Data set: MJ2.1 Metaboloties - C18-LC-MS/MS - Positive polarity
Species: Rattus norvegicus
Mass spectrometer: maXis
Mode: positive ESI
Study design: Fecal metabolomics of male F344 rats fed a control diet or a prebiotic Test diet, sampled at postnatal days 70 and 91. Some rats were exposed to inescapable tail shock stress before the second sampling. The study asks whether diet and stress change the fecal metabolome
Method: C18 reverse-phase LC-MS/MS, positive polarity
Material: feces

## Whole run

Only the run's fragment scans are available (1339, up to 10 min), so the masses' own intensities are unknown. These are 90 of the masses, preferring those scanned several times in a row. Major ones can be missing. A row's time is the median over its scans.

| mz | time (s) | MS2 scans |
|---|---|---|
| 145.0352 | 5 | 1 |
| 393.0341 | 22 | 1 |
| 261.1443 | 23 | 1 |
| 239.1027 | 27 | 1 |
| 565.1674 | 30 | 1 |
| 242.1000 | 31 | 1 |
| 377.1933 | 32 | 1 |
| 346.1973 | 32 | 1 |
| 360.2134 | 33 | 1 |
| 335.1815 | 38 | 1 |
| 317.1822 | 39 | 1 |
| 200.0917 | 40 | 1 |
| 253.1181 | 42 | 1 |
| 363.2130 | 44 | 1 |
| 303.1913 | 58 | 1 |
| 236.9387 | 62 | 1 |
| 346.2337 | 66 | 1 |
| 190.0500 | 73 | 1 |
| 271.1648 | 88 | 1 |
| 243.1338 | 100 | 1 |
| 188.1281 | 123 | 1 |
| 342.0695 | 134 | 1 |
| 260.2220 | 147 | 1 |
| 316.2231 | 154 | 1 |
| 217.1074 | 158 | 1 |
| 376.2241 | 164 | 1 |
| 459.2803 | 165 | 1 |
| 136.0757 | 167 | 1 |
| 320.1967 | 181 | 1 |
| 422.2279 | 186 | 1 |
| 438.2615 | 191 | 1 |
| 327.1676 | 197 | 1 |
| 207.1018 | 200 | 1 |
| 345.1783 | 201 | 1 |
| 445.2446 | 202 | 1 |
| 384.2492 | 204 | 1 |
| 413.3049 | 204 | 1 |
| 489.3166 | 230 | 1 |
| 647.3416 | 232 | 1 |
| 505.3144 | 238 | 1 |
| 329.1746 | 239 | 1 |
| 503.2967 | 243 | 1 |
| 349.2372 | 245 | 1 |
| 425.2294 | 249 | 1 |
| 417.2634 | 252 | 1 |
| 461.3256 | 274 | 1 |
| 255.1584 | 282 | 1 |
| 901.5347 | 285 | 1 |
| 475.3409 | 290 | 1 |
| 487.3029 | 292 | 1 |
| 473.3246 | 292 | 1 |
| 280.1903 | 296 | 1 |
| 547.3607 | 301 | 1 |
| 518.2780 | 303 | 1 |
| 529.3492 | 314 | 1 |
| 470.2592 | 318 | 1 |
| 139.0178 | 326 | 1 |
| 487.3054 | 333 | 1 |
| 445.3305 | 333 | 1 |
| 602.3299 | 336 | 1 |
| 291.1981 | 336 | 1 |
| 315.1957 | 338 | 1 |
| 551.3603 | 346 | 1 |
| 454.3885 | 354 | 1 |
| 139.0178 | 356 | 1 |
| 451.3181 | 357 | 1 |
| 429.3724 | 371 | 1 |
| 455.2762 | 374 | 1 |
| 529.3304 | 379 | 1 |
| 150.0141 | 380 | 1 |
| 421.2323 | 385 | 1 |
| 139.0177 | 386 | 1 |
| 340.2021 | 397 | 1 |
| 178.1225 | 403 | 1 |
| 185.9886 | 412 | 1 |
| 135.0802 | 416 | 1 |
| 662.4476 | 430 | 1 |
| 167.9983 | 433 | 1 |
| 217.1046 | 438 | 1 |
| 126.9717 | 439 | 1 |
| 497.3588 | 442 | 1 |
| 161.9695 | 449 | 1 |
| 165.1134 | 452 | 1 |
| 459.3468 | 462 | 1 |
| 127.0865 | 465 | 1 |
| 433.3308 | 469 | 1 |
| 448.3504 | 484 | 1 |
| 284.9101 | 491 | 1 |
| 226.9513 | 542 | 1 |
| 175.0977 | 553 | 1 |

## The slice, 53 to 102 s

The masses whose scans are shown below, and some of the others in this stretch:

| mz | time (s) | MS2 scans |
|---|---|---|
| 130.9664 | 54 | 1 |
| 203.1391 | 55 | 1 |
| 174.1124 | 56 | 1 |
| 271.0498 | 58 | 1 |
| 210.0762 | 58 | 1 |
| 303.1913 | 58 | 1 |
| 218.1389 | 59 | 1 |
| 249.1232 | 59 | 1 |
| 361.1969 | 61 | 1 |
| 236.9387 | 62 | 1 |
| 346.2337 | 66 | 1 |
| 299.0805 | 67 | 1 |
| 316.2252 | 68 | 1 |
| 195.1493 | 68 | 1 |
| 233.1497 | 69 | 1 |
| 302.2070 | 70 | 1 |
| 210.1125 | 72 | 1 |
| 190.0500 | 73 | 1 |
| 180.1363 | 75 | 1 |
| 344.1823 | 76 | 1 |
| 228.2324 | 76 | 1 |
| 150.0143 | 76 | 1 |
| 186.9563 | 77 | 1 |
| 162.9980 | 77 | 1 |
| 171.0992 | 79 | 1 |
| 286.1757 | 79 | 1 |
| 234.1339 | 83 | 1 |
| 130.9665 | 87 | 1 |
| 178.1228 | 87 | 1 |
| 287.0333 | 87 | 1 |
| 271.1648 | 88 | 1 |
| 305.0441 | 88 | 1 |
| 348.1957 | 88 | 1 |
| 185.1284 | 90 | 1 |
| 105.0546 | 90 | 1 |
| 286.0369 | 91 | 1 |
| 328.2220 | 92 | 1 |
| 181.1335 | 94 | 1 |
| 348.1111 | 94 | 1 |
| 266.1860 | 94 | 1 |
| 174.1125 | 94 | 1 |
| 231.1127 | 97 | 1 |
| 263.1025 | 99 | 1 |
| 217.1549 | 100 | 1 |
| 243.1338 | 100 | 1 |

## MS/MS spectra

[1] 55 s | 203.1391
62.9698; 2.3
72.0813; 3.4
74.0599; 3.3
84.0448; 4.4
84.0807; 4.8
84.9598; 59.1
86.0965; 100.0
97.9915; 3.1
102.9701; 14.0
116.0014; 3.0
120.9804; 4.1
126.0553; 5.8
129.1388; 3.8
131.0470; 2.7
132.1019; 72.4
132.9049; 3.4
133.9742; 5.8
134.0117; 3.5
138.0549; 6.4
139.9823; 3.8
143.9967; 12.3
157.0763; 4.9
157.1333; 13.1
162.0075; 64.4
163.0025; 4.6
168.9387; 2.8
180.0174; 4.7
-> Likely formula C9H18N2O3 ([M+H]+, ion C9H19N2O3+). Confidence 0.99.
Peak formulas, by exact mass: 84.0448: C4H6NO+ | 84.0807: C5H10N+ | 86.0965: C5H12N+ | 126.0553: C6H8NO2+ | 132.1019: C6H14NO2+ | 157.1333: C8H17N2O+
Possible structures for C9H18N2O3 [M+H]+ (probability): Ala-Ile, CCC(C)C(NC(=O)C(C)N)C(=O)O (8%) | Ala-Leu, CC(C)CC(NC(=O)C(C)N)C(=O)O (6%) | other (86%)

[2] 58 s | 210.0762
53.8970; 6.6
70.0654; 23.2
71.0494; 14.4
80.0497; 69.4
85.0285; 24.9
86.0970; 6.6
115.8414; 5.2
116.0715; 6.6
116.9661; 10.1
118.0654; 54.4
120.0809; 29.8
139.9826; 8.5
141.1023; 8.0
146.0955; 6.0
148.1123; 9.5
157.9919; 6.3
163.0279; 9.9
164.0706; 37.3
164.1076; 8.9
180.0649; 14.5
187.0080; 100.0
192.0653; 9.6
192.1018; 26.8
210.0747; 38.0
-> Best ion formula, uncertain: C10H12NO4+. Confidence 0.77.
Peak formulas, by exact mass: 70.0654: C4H8N+ | 71.0494: C4H7O+ | 80.0497: C5H6N+ | 85.0285: C4H5O2+ | 118.0654: C8H8N+ | 120.0809: C8H10N+ | 164.0706: C9H10NO2+ | 180.0649: C9H10NO3+ | 192.0653: C10H10NO3+ | 210.0747: C10H12NO4+ (precursor)

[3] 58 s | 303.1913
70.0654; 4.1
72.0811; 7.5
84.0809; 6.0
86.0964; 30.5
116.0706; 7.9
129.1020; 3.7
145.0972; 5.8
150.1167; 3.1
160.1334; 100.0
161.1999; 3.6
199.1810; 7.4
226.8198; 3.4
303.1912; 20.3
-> Likely formula C14H26N2O5 ([M+H]+, ion C14H27N2O5+). Confidence 0.87.
Peak formulas, by exact mass: 70.0654: C4H8N+ | 72.0811: C4H10N+ | 84.0809: C5H10N+ | 86.0964: C5H12N+ | 116.0706: C5H10NO2+ | 145.0972: C6H13N2O2+ | 160.1334: C8H18NO2+ | 199.1810: C11H23N2O+ | 303.1912: C14H27N2O5+ (precursor)

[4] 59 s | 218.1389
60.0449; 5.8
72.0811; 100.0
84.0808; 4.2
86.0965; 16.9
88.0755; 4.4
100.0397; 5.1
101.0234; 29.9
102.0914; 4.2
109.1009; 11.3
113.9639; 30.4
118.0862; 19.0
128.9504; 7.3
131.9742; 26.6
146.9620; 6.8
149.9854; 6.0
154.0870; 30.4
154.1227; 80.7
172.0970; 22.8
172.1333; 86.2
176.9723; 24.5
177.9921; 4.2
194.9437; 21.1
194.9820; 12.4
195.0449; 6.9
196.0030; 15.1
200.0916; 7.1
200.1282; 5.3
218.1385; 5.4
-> Ion formula C10H20NO4+; adduct and structure open. Confidence 1.00. Likely class: Carboxylic acids and derivatives.
Peak formulas, by exact mass: 60.0449: C2H6NO+ | 72.0811: C4H10N+ | 84.0808: C5H10N+ | 86.0965: C5H12N+ | 88.0755: C4H10NO+ | 100.0397: C4H6NO2+ | 101.0234: C4H5O3+ | 102.0914: C5H12NO+ | 109.1009: C8H13+ | 118.0862: C5H12NO2+ | 154.0870: C8H12NO2+ | 154.1227: C9H16NO+ | 172.0970: C8H14NO3+ | 172.1333: C9H18NO2+ | 200.1282: C10H18NO3+ | 218.1385: C10H20NO4+ (precursor)

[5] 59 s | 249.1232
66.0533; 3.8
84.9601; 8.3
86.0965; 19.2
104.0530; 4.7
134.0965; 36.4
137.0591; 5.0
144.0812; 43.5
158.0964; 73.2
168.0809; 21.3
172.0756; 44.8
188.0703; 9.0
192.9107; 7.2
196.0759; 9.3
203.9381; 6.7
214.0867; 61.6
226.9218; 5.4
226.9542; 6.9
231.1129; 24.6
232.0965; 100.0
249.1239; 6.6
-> Likely formula C13H16N2O3 ([M+H]+, ion C13H17N2O3+). Confidence 0.78.
Peak formulas, by exact mass: 86.0965: C5H12N+ | 134.0965: C9H12N+ | 137.0591: C8H9O2+ | 144.0812: C10H10N+ | 158.0964: C11H12N+ | 168.0809: C12H10N+ | 172.0756: C11H10NO+ | 188.0703: C11H10NO2+ | 196.0759: C13H10NO+ | 214.0867: C13H12NO2+ | 231.1129: C13H15N2O2+ | 232.0965: C13H14NO3+ | 249.1239: C13H17N2O3+ (precursor)
Possible structures for C13H16N2O3 [M+H]+ (probability): 2-amino-3-[2-(2-hydroxyethyl)-1H-indol-3-yl]propanoic acid, NC(Cc1c(CCO)[nH]c2ccccc12)C(=O)O (19%) | NC(CC12OCCC1Nc1ccccc12)C(=O)O (3%) | NC(CC12CCOC1Nc1ccccc12)C(=O)O (3%) | other (75%)

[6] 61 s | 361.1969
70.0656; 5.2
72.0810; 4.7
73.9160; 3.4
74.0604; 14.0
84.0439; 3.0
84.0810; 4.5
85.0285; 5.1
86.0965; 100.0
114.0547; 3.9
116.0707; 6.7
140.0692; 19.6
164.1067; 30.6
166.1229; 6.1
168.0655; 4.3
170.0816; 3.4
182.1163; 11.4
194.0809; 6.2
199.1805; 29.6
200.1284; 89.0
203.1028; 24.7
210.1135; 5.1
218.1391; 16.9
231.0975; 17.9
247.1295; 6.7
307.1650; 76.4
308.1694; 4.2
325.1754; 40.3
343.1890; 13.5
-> Likely formula C16H28N2O7 ([M+H]+, ion C16H29N2O7+). Confidence 0.78.
Peak formulas, by exact mass: 70.0656: C4H8N+ | 72.0810: C4H10N+ | 74.0604: C3H8NO+ | 84.0810: C5H10N+ | 85.0285: C4H5O2+ | 86.0965: C5H12N+ | 116.0707: C5H10NO2+ | 164.1067: C10H14NO+ | 166.1229: C10H16NO+ | 168.0655: C8H10NO3+ | 194.0809: C10H12NO3+ | 199.1805: C11H23N2O+ | 200.1284: C10H18NO3+ | 203.1028: C8H15N2O4+ | 210.1135: C11H16NO3+ | 218.1391: C10H20NO4+ | 231.0975: C9H15N2O5+ | 247.1295: C10H19N2O5+ | 307.1650: C16H23N2O4+ | 325.1754: C16H25N2O5+

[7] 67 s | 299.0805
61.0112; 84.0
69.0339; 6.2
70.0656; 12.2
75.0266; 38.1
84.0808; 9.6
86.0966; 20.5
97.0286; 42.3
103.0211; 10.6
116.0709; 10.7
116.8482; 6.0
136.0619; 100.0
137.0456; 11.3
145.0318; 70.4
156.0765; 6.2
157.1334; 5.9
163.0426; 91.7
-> [M+H]+ of C11H14N4O4S; best candidate, uncertain: 5'-Methylthioinosine, CSCC1OC(n2cnc3c(=O)[nH]cnc32)C(O)C1O. Confidence 0.66.
Peak formulas, by exact mass: 61.0112: C2H5S+ | 69.0339: C4H5O+ | 70.0656: C4H8N+ | 75.0266: C3H7S+ | 84.0808: C5H10N+ | 86.0966: C5H12N+ | 97.0286: C5H5O2+ | 103.0211: C4H7OS+ | 116.0709: C5H10NO2+ | 137.0456: C5H5N4O+ | 145.0318: C6H9O2S+ | 156.0765: C6H10N3O2+ | 163.0426: C6H11O3S+
Possible structures for C11H14N4O4S [M+H]+ (probability): 5'-Methylthioinosine, CSCC1OC(n2cnc3c(=O)[nH]cnc32)C(O)C1O (66%) | CSC1OC(Cn2cnc3c(=O)[nH]cnc32)C(O)C1O (5%) | other (29%)

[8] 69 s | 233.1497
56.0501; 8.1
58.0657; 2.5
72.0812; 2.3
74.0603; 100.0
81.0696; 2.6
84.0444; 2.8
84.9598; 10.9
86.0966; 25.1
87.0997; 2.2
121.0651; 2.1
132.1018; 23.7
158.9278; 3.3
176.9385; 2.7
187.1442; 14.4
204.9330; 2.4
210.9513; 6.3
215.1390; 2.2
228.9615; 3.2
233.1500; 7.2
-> Ion formula C10H21N2O4+; adduct and structure open. Confidence 1.00.
Peak formulas, by exact mass: 56.0501: C3H6N+ | 74.0603: C3H8NO+ | 86.0966: C5H12N+ | 132.1018: C6H14NO2+ | 187.1442: C9H19N2O2+ | 233.1500: C10H21N2O4+ (precursor)

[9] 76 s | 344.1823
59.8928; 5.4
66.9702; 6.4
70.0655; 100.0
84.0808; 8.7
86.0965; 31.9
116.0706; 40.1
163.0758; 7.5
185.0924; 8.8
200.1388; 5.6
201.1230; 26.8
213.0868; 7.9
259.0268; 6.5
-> Tentatively Asp-Pro-Ile, CCC(C)C(NC(=O)C1CCCN1C(=O)C(N)CC(=O)O)C(=O)O or a related isomer (C15H25N3O6, [M+H]+). Confidence 0.51.
Peak formulas, by exact mass: 70.0655: C4H8N+ | 84.0808: C5H10N+ | 86.0965: C5H12N+ | 116.0706: C5H10NO2+ | 163.0758: C10H11O2+ | 185.0924: C8H13N2O3+ | 200.1388: C9H18N3O2+ | 201.1230: C9H17N2O3+ | 213.0868: C9H13N2O4+
Possible structures for C15H25N3O6 [M+H]+ (probability): Asp-Pro-Ile, CCC(C)C(NC(=O)C1CCCN1C(=O)C(N)CC(=O)O)C(=O)O (24%) | Asp-Pro-Leu, CC(C)CC(NC(=O)C1CCCN1C(=O)C(N)CC(=O)O)C(=O)O (5%) | Asp-Ile-Pro, CCC(C)C(NC(=O)C(N)CC(=O)O)C(=O)N1CCCC1C(=O)O (4%) | Pro-Asp-Ile, CCC(C)C(NC(=O)C(CC(=O)O)NC(=O)C1CCCN1)C(=O)O (3%) | other (64%)

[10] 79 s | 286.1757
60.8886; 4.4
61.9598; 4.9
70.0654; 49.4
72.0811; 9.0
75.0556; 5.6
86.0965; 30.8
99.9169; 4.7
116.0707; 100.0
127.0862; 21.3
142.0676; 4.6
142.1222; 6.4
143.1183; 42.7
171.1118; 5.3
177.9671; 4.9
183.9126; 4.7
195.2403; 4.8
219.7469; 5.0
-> Likely formula C13H23N3O4 ([M+H]+, ion C13H24N3O4+). Confidence 0.96.
Peak formulas, by exact mass: 70.0654: C4H8N+ | 72.0811: C4H10N+ | 75.0556: C2H7N2O+ | 86.0965: C5H12N+ | 116.0707: C5H10NO2+ | 127.0862: C6H11N2O+ | 142.1222: C8H16NO+ | 143.1183: C7H15N2O+
Possible structures for C13H23N3O4 [M+H]+ (probability): Ala-Val-Pro, CC(N)C(=O)NC(C(=O)N1CCCC1C(=O)O)C(C)C (51%) | Val-Ala-Pro, CC(NC(=O)C(N)C(C)C)C(=O)N1CCCC1C(=O)O (4%) | CC(C)CC(N)C(=O)NCC(=O)N1CCCC1C(=O)O (4%) | other (41%)

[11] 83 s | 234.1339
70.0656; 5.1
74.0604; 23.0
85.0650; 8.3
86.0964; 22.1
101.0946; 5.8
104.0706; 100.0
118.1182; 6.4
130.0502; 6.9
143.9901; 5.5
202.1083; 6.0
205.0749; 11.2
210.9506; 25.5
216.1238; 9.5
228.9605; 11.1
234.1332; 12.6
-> Likely formula C10H19NO5 ([M+H]+, ion C10H20NO5+). Confidence 0.82.
Peak formulas, by exact mass: 70.0656: C4H8N+ | 74.0604: C3H8NO+ | 85.0650: C5H9O+ | 86.0964: C5H12N+ | 104.0706: C4H10NO2+ | 130.0502: C5H8NO3+ | 202.1083: C9H16NO4+ | 216.1238: C10H18NO4+ | 234.1332: C10H20NO5+ (precursor)
Possible structures for C10H19NO5 [M+H]+ (probability): Hopantenic acid, CC(C)(CO)C(O)C(=O)NCCCC(=O)O (33%) | Methyl pantothenate, COC(=O)CCNC(=O)C(O)C(C)(C)CO (12%) | CC(O)CC(=O)NC1CC(C)OC(O)C1O (in silico) (4%) | other (51%)

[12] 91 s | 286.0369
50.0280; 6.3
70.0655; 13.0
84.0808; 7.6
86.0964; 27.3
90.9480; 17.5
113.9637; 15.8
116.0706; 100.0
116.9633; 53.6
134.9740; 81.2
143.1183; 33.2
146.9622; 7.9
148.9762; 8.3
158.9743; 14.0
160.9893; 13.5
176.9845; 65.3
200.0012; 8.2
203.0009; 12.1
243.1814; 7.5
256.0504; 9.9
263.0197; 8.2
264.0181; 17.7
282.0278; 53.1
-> Probably not a sample metabolite as such: iron adduct ion, FeC10H16NO5+. Confidence 0.82.

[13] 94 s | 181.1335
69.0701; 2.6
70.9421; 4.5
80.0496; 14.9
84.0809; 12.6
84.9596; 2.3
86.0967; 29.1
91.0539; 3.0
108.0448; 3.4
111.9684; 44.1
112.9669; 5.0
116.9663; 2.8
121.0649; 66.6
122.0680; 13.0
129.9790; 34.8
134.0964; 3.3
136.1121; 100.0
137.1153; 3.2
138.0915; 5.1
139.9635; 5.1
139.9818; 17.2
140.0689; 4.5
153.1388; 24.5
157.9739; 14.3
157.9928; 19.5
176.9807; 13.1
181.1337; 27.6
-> Ion formula C10H17N2O+; adduct and structure open. Confidence 0.94.
Peak formulas, by exact mass: 80.0496: C5H6N+ | 84.0809: C5H10N+ | 86.0967: C5H12N+ | 121.0649: C8H9O+ | 136.1121: C9H14N+ | 138.0915: C8H12NO+ | 153.1388: C9H17N2+ | 181.1337: C10H17N2O+ (precursor)

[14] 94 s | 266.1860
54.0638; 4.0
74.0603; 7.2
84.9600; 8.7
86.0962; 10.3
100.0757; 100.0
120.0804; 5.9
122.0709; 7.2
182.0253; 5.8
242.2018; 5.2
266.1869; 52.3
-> Tentative formulas, best first: C14H24N3O2+, score 0.75. The first would be C14H23N3O2 as [M+H]+. Under C14H24N3O2+: assigned product ions: 122.0709 C6H8N3+, 120.0804 C8H10N+, 100.0757 C5H10NO+, 86.0962 C5H12N+, 74.0603 C3H8NO+.

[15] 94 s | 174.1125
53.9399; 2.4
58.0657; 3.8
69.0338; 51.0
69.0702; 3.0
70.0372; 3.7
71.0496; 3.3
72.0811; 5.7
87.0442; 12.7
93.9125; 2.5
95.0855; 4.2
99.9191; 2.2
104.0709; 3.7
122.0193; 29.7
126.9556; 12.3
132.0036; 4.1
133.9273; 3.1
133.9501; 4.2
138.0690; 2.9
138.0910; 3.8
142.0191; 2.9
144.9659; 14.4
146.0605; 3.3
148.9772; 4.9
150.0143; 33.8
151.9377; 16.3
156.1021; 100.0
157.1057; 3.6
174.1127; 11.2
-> Ion formula C8H16NO3+; adduct and structure open. Confidence 0.98.
Peak formulas, by exact mass: 69.0338: C4H5O+ | 72.0811: C4H10N+ | 87.0442: C4H7O2+ | 95.0855: C7H11+ | 156.1021: C8H14NO2+ | 174.1127: C8H16NO3+ (precursor)

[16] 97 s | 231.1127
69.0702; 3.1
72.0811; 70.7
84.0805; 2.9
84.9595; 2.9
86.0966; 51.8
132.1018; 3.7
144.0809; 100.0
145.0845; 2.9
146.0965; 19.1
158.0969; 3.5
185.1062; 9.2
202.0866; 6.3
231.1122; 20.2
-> Likely formula C13H14N2O2 ([M+H]+, ion C13H15N2O2+). Confidence 0.96.
Peak formulas, by exact mass: 72.0811: C4H10N+ | 144.0809: C10H10N+ | 146.0965: C10H12N+ | 202.0866: C12H12NO2+ | 231.1122: C13H15N2O2+ (precursor)
Possible structures for C13H14N2O2 [M+H]+ (probability): CN1Cc2[nH]c3ccccc3c2CC1C(=O)O (15%) | Cc1cccc2c3c([nH]c12)CNC(C(=O)O)C3 (6%) | Cc1ccc2[nH]c3c(c2c1)CC(C(=O)O)NC3 (5%) | other (74%)

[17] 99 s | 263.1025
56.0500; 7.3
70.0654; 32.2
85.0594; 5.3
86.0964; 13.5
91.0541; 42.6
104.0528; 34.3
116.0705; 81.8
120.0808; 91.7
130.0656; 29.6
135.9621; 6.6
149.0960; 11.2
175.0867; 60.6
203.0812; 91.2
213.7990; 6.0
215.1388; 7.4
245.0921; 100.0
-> Tentatively O=C(O)CC1NC(=O)C(Cc2ccccc2)NC1=O or a related isomer (C13H14N2O4, [M+H]+). Confidence 0.65.
Peak formulas, by exact mass: 56.0500: C3H6N+ | 70.0654: C4H8N+ | 91.0541: C7H7+ | 116.0705: C5H10NO2+ | 120.0808: C8H10N+ | 130.0656: C9H8N+ | 149.0960: C10H13O+ | 175.0867: C10H11N2O+ | 203.0812: C11H11N2O2+ | 245.0921: C13H13N2O3+

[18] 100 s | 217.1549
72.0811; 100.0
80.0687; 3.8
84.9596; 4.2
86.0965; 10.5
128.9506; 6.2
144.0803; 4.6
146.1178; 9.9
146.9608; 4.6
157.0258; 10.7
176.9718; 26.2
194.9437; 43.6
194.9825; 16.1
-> Likely formula C10H20N2O3 ([M+H]+, ion C10H21N2O3+). Confidence 0.98.
Peak formulas, by exact mass: 72.0811: C4H10N+ | 86.0965: C5H12N+ | 146.1178: C7H16NO2+
Possible structures for C10H20N2O3 [M+H]+ (probability): Valylvaline, CC(C)C(N)C(=O)NC(C(=O)O)C(C)C (13%) | other (87%)

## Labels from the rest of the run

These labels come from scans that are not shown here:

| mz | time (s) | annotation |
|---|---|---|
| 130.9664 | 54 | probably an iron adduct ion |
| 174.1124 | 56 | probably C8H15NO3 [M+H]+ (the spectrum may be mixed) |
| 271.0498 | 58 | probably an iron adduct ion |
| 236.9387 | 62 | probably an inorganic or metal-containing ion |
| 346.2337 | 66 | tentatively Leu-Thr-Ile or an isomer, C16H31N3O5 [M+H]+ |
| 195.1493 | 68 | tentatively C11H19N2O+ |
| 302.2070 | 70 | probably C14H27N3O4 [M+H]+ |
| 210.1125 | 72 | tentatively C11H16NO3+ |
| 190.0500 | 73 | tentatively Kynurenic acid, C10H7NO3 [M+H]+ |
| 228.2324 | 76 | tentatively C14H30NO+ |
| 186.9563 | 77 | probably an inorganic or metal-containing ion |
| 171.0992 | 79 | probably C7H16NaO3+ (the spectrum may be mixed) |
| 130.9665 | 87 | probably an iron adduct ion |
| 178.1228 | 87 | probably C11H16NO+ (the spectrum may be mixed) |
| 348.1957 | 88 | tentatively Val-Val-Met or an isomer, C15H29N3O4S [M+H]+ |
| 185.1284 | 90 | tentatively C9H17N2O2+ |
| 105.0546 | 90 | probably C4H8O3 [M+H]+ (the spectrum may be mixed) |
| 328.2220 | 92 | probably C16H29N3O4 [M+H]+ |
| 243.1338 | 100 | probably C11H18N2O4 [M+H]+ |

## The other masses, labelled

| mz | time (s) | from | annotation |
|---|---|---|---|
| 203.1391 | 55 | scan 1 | probably C9H18N2O3 [M+H]+ |
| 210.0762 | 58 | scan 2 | tentatively C10H12NO4+ |
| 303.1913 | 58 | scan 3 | probably C14H26N2O5 [M+H]+ |
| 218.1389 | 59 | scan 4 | C10H20NO4+ |
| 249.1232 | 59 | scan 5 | probably C13H16N2O3 [M+H]+ |
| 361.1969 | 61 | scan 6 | probably C16H28N2O7 [M+H]+ |
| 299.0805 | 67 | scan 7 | tentatively 5'-Methylthioinosine, C11H14N4O4S [M+H]+ |
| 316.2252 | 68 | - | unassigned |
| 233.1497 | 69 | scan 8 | C10H21N2O4+ |
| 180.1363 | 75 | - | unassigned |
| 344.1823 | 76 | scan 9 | tentatively Asp-Pro-Ile or an isomer, C15H25N3O6 [M+H]+ |
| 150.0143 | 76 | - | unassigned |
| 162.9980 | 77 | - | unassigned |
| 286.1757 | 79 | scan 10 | probably C13H23N3O4 [M+H]+ |
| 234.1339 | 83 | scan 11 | probably C10H19NO5 [M+H]+ |
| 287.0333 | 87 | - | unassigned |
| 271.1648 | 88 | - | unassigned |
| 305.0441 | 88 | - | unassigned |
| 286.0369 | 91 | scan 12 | probably an iron adduct ion |
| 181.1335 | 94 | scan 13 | C10H17N2O+ |
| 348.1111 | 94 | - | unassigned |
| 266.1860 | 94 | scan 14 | unassigned |
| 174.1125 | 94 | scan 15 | C8H16NO3+ |
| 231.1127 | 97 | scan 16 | probably C13H14N2O2 [M+H]+ |
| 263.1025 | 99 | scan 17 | tentatively O=C(O)CC1NC(=O)C(Cc2ccccc2)NC1=O or an isomer, C13H14N2O4 [M+H]+ |
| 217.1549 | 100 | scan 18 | probably C10H20N2O3 [M+H]+ |